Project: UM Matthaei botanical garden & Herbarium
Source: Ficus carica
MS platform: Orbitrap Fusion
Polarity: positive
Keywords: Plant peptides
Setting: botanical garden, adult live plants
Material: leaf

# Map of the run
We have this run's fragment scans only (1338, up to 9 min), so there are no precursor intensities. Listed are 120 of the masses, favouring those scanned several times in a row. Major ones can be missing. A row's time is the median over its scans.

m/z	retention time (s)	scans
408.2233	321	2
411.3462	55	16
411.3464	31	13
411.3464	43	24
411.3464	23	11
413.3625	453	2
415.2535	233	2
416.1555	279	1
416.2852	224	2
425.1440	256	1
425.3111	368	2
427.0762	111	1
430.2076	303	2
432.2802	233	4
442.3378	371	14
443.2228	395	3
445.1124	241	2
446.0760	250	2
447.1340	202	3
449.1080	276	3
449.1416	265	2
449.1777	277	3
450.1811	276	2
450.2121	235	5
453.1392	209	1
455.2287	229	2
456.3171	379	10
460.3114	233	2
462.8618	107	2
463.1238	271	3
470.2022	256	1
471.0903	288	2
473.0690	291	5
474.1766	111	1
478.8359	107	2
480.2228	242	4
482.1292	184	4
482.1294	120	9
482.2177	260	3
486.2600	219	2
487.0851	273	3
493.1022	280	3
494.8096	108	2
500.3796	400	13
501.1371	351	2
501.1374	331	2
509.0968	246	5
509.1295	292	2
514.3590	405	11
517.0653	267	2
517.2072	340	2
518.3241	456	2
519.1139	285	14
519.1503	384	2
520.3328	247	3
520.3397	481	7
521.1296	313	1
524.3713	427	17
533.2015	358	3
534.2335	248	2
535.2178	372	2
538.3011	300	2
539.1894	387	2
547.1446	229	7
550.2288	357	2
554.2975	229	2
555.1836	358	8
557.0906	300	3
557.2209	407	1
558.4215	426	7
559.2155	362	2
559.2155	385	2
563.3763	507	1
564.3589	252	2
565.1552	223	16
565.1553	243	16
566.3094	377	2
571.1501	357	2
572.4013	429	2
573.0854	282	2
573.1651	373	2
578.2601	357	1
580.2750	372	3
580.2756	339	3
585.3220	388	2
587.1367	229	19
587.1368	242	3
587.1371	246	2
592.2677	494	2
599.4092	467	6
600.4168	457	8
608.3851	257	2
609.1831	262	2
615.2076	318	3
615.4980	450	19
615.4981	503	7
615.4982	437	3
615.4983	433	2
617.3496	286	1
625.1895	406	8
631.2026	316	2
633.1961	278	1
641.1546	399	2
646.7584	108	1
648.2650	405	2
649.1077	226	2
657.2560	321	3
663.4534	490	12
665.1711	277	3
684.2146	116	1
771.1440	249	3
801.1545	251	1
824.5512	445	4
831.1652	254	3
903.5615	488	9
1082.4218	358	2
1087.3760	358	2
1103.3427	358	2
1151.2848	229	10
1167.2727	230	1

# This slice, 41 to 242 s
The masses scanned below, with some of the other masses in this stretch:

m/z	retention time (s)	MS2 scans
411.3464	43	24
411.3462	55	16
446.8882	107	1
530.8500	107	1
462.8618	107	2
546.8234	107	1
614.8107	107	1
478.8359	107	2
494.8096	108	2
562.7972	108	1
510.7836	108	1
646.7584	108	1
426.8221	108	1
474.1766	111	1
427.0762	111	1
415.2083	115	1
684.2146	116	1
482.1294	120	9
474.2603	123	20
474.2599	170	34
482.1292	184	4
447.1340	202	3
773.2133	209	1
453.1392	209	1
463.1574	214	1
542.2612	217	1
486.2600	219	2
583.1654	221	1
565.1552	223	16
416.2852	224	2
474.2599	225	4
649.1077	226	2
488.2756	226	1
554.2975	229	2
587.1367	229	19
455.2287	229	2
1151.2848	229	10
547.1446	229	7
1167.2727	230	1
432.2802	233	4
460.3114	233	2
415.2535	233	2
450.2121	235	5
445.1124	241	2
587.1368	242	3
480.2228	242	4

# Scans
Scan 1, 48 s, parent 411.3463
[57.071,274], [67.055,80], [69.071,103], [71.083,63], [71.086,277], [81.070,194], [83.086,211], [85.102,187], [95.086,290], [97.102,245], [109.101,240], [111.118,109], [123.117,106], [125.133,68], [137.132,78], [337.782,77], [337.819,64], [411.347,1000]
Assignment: Tentative composition C25H47O4+.
Annotated peaks: m/z 57.071 C4H9+ | m/z 67.055 C5H7+ | m/z 69.071 C5H9+ | m/z 71.086 C5H11+ | m/z 81.070 C6H9+ | m/z 83.086 C6H11+ | m/z 85.102 C6H13+ | m/z 95.086 C7H11+ | m/z 97.102 C7H13+ | m/z 109.101 C8H13+ | m/z 111.118 C8H15+ | m/z 123.117 C9H15+ | m/z 125.133 C9H17+ | m/z 137.132 C10H17+ | m/z 411.347 C25H47O4+ precursor

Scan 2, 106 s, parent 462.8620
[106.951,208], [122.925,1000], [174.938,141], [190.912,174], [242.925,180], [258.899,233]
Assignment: Reads as inorganic or metal-containing ion. Confidence 0.80.

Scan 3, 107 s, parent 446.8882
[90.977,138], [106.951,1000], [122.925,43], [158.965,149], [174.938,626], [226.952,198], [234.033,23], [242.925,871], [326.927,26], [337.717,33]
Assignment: Reads as inorganic or metal-containing ion. Confidence 0.80.

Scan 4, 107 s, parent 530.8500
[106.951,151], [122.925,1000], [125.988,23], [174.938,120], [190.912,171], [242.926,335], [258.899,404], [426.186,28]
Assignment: Reads as inorganic or metal-containing ion. Confidence 0.80.

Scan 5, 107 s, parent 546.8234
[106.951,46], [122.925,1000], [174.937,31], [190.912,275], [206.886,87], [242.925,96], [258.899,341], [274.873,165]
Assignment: Reads as inorganic or metal-containing ion. Confidence 0.80.

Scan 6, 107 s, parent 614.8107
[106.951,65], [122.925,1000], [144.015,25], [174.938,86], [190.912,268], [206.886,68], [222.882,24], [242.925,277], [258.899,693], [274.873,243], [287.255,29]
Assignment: Reads as inorganic or metal-containing ion. Confidence 0.80.

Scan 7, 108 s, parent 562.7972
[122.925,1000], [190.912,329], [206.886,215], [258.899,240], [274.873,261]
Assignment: Reads as inorganic or metal-containing ion. Confidence 0.80.

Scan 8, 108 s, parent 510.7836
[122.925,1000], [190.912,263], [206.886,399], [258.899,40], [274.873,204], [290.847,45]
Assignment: Reads as inorganic or metal-containing ion. Confidence 0.80.

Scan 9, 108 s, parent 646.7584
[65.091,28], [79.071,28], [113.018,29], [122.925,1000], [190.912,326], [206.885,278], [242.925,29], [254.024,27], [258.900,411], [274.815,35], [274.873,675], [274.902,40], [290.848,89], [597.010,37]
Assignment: Reads as inorganic or metal-containing ion. Confidence 0.80.

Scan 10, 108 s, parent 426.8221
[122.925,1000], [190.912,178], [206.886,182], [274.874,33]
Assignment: Reads as inorganic or metal-containing ion. Confidence 0.80.

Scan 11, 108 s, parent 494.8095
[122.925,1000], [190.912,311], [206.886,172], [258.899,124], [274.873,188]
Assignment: Reads as inorganic or metal-containing ion. Confidence 0.80.

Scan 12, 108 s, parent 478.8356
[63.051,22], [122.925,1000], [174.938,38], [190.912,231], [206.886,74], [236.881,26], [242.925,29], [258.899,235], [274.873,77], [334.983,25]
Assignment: Reads as inorganic or metal-containing ion. Confidence 0.80.

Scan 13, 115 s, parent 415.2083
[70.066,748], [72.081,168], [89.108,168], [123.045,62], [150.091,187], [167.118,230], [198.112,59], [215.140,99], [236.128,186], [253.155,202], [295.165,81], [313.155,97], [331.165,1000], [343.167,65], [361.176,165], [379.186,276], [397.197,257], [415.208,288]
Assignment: Likely formula C19H30N2O8 ([M+H]+, ion C19H31N2O8+). A better scan would help confirm this. Confidence 0.76.
Annotated peaks: m/z 70.066 C4H8N+ | m/z 72.081 C4H10N+ | m/z 89.108 C4H13N2+ | m/z 123.045 C7H7O2+ | m/z 150.091 C9H12NO+ | m/z 167.118 C9H15N2O+ | m/z 198.112 C10H16NO3+ | m/z 215.140 C10H19N2O3+ | m/z 236.128 C13H18NO3+ | m/z 253.155 C13H21N2O3+ | m/z 313.155 C18H21N2O3+ | m/z 331.165 C18H23N2O4+ | m/z 361.176 C19H25N2O5+ | m/z 397.197 C19H29N2O7+ | m/z 415.208 C19H31N2O8+ precursor

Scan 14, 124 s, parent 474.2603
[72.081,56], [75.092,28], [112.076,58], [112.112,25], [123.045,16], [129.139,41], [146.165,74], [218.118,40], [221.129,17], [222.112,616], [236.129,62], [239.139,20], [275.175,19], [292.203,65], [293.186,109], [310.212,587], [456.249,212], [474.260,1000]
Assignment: Tentatively NCCCN(CCCCNC(=O)CCc1ccc(O)c(O)c1)C(=O)CCc1ccc(O)c(O)c1 or a related isomer (C25H35N3O6, [M+H]+). Confidence 0.52.
Possible structures for C25H35N3O6 [M+H]+ (probability): 0.20 NCCCN(CCCCNC(=O)CCc1ccc(O)c(O)c1)C(=O)CCc1ccc(O)c(O)c1 | 0.17 Di-dihydrocaffeoyl spermidine, O=C(CCc1ccc(O)c(O)c1)NCCCCNCCCNC(=O)CCc1ccc(O)c(O)c1 | 0.10 NCCCNCCCCN(C(=O)CCc1ccc(O)c(O)c1)C(=O)CCc1ccc(O)c(O)c1 | 0.10 NCCCCN(CCCNC(=O)CCc1ccc(O)c(O)c1)C(=O)CCc1ccc(O)c(O)c1 | 0.43 none of these
Annotated peaks: m/z 72.081 C4H10N+ | m/z 75.092 C3H11N2+ | m/z 112.076 C6H10NO+ | m/z 112.112 C7H14N+ | m/z 129.139 C7H17N2+ | m/z 146.165 C7H20N3+ | m/z 218.118 C13H16NO2+ | m/z 222.112 C12H16NO3+ | m/z 236.129 C13H18NO3+ | m/z 292.203 C16H26N3O2+ | m/z 293.186 C16H25N2O3+ | m/z 310.212 C16H28N3O3+ | m/z 456.249 C25H34N3O5+ | m/z 474.260 C25H36N3O6+ precursor

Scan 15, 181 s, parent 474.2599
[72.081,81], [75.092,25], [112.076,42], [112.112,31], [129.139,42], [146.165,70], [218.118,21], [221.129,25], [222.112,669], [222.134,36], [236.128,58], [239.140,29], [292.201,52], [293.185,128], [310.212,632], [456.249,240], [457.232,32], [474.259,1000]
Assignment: Tentatively NCCCN(CCCCNC(=O)CCc1ccc(O)c(O)c1)C(=O)CCc1ccc(O)c(O)c1 or a related isomer (C25H35N3O6, [M+H]+).

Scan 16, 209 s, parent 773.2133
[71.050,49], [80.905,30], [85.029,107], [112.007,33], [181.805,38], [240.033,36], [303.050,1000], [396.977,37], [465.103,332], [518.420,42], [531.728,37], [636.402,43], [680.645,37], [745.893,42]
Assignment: Likely formula C33H40O21 ([M+H]+, ion C33H41O21+). Confidence 0.98. Class: Flavonoids.
Possible structures for C33H40O21 [M+H]+ (probability): 0.08 CC1OC(OC2C(Oc3c(-c4ccc(O)c(O)c4)oc4cc(OC5OC(CO)C(O)C(O)C5O)cc(O)c4c3=O)OC(CO)C(O)C2O)C(O)C(O)C1O | 0.04 CC1OC(OCC2OC(Oc3c(-c4ccc(O)cc4)oc4cc(O)c(OC5OC(CO)C(O)C(O)C5O)c(O)c4c3=O)C(O)C(O)C2O)C(O)C(O)C1O | 0.03 CC1OC(OCC2OC(Oc3cc(O)c4c(=O)c(OC5OC(CO)C(O)C(O)C5O)c(-c5ccc(O)c(O)c5)oc4c3)C(O)C(O)C2O)C(O)C(O)C1O | 0.85 none of these
Annotated peaks: m/z 71.050 C4H7O+ | m/z 85.029 C4H5O2+ | m/z 303.050 C15H11O7+ | m/z 465.103 C21H21O12+

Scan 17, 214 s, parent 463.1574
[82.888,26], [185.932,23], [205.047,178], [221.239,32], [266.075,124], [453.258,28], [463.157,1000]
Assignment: Composition C21H28NaO10+; not identified further. A better scan would help confirm this.

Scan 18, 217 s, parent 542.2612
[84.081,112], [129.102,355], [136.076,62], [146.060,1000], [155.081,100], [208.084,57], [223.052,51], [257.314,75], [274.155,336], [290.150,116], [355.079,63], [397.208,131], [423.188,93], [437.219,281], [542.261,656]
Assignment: Fragments with one fitting formula: 146.060 C9H8NO+, 136.076 C8H10NO+, 129.102 C6H13N2O+, 84.081 C5H10N+.

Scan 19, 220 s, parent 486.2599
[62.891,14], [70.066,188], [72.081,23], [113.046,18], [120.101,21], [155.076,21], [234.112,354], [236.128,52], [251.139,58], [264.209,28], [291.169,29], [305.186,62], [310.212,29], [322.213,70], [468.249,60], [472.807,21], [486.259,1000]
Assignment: Tentative composition C26H36N3O6+. Confidence 0.88.
Annotated peaks: m/z 70.066 C4H8N+ | m/z 72.081 C4H10N+ | m/z 234.112 C13H16NO3+ | m/z 251.139 C13H19N2O3+ | m/z 305.186 C17H25N2O3+ | m/z 322.213 C17H28N3O3+ | m/z 486.259 C26H36N3O6+ precursor

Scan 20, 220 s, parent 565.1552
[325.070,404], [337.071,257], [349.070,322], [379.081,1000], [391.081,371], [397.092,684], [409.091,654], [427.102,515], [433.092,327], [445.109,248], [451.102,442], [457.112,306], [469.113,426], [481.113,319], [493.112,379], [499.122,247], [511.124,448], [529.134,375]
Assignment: Composition C26H29O14+; not identified further.

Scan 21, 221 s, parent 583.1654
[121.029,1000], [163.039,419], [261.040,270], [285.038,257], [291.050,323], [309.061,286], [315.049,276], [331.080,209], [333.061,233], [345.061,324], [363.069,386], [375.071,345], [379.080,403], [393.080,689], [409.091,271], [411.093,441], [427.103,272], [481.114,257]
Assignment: Likely formula C26H30O15 ([M+H]+, ion C26H31O15+). Confidence 0.98.
Possible structures for C26H30O15 [M+H]+ (probability): 0.12 O=C(CC(=O)c1c(O)c(C2OCC(O)C(O)C2O)c(O)c(C2OC(CO)C(O)C(O)C2O)c1O)c1ccc(O)cc1 | 0.88 none of these
Annotated peaks: m/z 121.029 C7H5O2+ | m/z 163.039 C9H7O3+ | m/z 261.040 C13H9O6+ | m/z 309.061 C14H13O8+ | m/z 333.061 C16H13O8+ | m/z 345.061 C17H13O8+ | m/z 375.071 C18H15O9+ | m/z 411.093 C18H19O11+ | m/z 481.114 C25H21O10+

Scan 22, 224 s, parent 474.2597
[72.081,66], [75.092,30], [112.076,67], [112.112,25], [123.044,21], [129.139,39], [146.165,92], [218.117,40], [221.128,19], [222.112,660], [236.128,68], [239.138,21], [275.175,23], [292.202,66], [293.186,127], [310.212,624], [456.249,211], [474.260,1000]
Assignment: Tentatively NCCCN(CCCCNC(=O)CCc1ccc(O)c(O)c1)C(=O)CCc1ccc(O)c(O)c1 or a related isomer (C25H35N3O6, [M+H]+). Confidence 0.52. Class: Phenols.
Possible structures for C25H35N3O6 [M+H]+ (probability): 0.20 NCCCN(CCCCNC(=O)CCc1ccc(O)c(O)c1)C(=O)CCc1ccc(O)c(O)c1 | 0.17 Di-dihydrocaffeoyl spermidine, O=C(CCc1ccc(O)c(O)c1)NCCCCNCCCNC(=O)CCc1ccc(O)c(O)c1 | 0.10 NCCCNCCCCN(C(=O)CCc1ccc(O)c(O)c1)C(=O)CCc1ccc(O)c(O)c1 | 0.10 NCCCCN(CCCNC(=O)CCc1ccc(O)c(O)c1)C(=O)CCc1ccc(O)c(O)c1 | 0.43 none of these
Annotated peaks: m/z 72.081 C4H10N+ | m/z 75.092 C3H11N2+ | m/z 112.076 C6H10NO+ | m/z 129.139 C7H17N2+ | m/z 146.165 C7H20N3+ | m/z 218.117 C13H16NO2+ | m/z 222.112 C12H16NO3+ | m/z 236.128 C13H18NO3+ | m/z 292.202 C16H26N3O2+ | m/z 456.249 C25H34N3O5+ | m/z 474.260 C25H36N3O6+ precursor

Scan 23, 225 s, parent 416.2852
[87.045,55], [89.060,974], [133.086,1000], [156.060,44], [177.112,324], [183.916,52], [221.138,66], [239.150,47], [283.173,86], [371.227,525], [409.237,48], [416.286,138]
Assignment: Likely formula C18H38O9 ([M+NH4]+, ion C18H42NO9+). Confidence 0.83. Class: Organooxygen compounds.
Possible structures for C18H38O9 [M+NH4]+ (probability): 0.41 3,6,9,12,15,18,21,24-octaoxahexacosan-1-ol, CCOCCOCCOCCOCCOCCOCCOCCOCCO | 0.59 none of these
Annotated peaks: m/z 87.045 C4H7O2+ | m/z 89.060 C4H9O2+ | m/z 133.086 C6H13O3+ | m/z 177.112 C8H17O4+ | m/z 221.138 C10H21O5+ | m/z 239.150 C10H23O6+ | m/z 416.286 C18H42NO9+ precursor

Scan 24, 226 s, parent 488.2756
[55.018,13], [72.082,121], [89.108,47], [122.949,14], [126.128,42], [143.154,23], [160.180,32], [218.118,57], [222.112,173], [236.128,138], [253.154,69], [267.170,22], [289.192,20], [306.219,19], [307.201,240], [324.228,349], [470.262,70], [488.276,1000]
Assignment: Likely formula C26H37N3O6 ([M+H]+, ion C26H38N3O6+). Confidence 0.99. Class: Phenols.
Possible structures for C26H37N3O6 [M+H]+ (probability): 0.07 O=C(CCc1ccc(O)c(O)c1)NCCCCNCCCCNC(=O)CCc1ccc(O)c(O)c1 (in silico) | 0.03 COc1cc(CC(=O)NCCCCNCCCCNC(=O)Cc2ccc(O)c(OC)c2)ccc1O (in silico) | 0.90 none of these
Annotated peaks: m/z 72.082 C4H10N+ | m/z 89.108 C4H13N2+ | m/z 126.128 C8H16N+ | m/z 143.154 C8H19N2+ | m/z 160.180 C8H22N3+ | m/z 218.118 C13H16NO2+ | m/z 222.112 C12H16NO3+ | m/z 267.170 C14H23N2O3+ | m/z 289.192 C17H25N2O2+ | m/z 306.219 C17H28N3O2+ | m/z 324.228 C17H30N3O3+ | m/z 488.276 C26H38N3O6+ precursor

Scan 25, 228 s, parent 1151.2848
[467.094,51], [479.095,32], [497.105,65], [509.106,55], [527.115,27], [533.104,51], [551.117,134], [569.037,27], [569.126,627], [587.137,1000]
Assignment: Composition C52H56NaO28+; not identified further. Some main peaks are unassigned, so the spectrum may be mixed.

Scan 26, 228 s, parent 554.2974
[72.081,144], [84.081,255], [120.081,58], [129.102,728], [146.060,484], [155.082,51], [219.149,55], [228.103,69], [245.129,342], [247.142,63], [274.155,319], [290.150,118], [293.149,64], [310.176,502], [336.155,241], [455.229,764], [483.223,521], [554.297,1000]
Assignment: Tentative composition C29H40N5O6+. Confidence 0.69.
Annotated peaks: m/z 72.081 C4H10N+ | m/z 84.081 C5H10N+ | m/z 120.081 C8H10N+ | m/z 129.102 C6H13N2O+ | m/z 146.060 C9H8NO+ | m/z 155.082 C7H11N2O2+ | m/z 219.149 C13H19N2O+ | m/z 228.103 C14H14NO2+ | m/z 245.129 C14H17N2O2+ | m/z 274.155 C15H20N3O2+ | m/z 290.150 C15H20N3O3+ | m/z 554.297 C29H40N5O6+ precursor

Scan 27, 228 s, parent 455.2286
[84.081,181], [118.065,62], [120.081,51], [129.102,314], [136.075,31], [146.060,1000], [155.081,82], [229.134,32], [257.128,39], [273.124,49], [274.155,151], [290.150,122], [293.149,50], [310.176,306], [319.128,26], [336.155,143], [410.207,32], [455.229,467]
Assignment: Composition C24H31N4O5+; not identified further. Confidence 0.98. Class: Carboxylic acids and derivatives.
Annotated peaks: m/z 84.081 C5H10N+ | m/z 118.065 C8H8N+ | m/z 120.081 C8H10N+ | m/z 129.102 C6H13N2O+ | m/z 146.060 C9H8NO+ | m/z 155.081 C7H11N2O2+ | m/z 273.124 C15H17N2O3+ | m/z 274.155 C15H20N3O2+ | m/z 290.150 C15H20N3O3+ | m/z 310.176 C15H24N3O4+ | m/z 455.229 C24H31N4O5+ precursor

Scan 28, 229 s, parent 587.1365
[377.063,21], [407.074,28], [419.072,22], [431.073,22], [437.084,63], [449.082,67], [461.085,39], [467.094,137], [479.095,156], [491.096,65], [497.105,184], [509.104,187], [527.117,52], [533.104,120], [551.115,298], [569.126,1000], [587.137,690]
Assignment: Tentatively Schaftoside, O=c1cc(-c2ccc(O)cc2)oc2c(C3OCC(O)C(O)C3O)c(O)c(C3OC(CO)C(O)C(O)C3O)c(O)c12 (C26H28O14, [M+Na]+).

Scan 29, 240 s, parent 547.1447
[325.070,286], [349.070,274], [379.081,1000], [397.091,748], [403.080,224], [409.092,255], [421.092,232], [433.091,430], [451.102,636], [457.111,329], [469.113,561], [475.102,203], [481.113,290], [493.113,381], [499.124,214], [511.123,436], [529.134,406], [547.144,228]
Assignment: Composition C26H27O13+; not identified further.

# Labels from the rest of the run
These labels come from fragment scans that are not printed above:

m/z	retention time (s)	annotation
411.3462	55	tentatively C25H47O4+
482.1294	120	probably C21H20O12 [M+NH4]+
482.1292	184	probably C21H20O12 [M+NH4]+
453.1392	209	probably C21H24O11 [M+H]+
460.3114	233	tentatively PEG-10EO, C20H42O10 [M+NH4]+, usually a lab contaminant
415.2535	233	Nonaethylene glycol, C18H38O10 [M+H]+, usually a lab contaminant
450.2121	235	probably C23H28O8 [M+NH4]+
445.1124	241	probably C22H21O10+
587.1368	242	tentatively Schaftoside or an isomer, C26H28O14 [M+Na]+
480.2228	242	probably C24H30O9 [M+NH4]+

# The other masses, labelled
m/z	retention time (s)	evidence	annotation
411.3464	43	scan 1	tentatively C25H47O4+
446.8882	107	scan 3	probably an inorganic or metal-containing ion
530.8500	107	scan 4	probably an inorganic or metal-containing ion
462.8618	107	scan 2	probably an inorganic or metal-containing ion
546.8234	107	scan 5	probably an inorganic or metal-containing ion
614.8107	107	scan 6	probably an inorganic or metal-containing ion
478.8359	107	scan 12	probably an inorganic or metal-containing ion
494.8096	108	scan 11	probably an inorganic or metal-containing ion
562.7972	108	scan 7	probably an inorganic or metal-containing ion
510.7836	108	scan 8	probably an inorganic or metal-containing ion
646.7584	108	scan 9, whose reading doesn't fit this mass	unassigned
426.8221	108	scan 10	probably an inorganic or metal-containing ion
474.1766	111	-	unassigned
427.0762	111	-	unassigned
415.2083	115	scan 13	probably C19H30N2O8 [M+H]+
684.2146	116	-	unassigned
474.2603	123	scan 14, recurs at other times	tentatively NCCCN(CCCCNC(=O)CCc1ccc(O)c(O)c1)C(=O)CCc1ccc(O)c(O)c1 or an isomer, C25H35N3O6 [M+H]+ (perhaps background, or a peak's tail)
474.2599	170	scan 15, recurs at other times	tentatively NCCCN(CCCCNC(=O)CCc1ccc(O)c(O)c1)C(=O)CCc1ccc(O)c(O)c1 or an isomer, C25H35N3O6 [M+H]+ (perhaps background, or a peak's tail)
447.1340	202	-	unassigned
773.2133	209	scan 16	probably C33H40O21 [M+H]+
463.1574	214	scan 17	probably C21H28NaO10+
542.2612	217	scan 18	unassigned
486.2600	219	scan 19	tentatively C26H36N3O6+
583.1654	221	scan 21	probably C26H30O15 [M+H]+
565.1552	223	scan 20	probably C26H29O14+
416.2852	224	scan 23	probably C18H38O9 [M+NH4]+
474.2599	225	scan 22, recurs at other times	tentatively NCCCN(CCCCNC(=O)CCc1ccc(O)c(O)c1)C(=O)CCc1ccc(O)c(O)c1 or an isomer, C25H35N3O6 [M+H]+ (perhaps background, or a peak's tail)
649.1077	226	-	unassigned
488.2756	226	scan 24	probably C26H37N3O6 [M+H]+
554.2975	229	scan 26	tentatively C29H40N5O6+
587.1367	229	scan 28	tentatively Schaftoside, C26H28O14 [M+Na]+
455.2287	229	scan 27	C24H31N4O5+
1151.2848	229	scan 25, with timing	probably [2M+Na]+ of the molecule that gives 587.1367 (tentatively Schaftoside)
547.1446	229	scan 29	probably C26H27O13+
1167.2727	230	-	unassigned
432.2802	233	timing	probably [M+NH4]+ of the molecule that gives 415.2535 (Nonaethylene glycol), usually a lab contaminant

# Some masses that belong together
- At 229 s, 2 masses probably come from one molecule, tentatively Schaftoside (C26H28O14): 587.1367 [M+Na]+ and 1151.2848 [2M+Na]+.
- At 233 s, 2 masses probably come from one molecule, Nonaethylene glycol (C18H38O10), usually a lab contaminant: 415.2535 [M+H]+ and 432.2802 [M+NH4]+.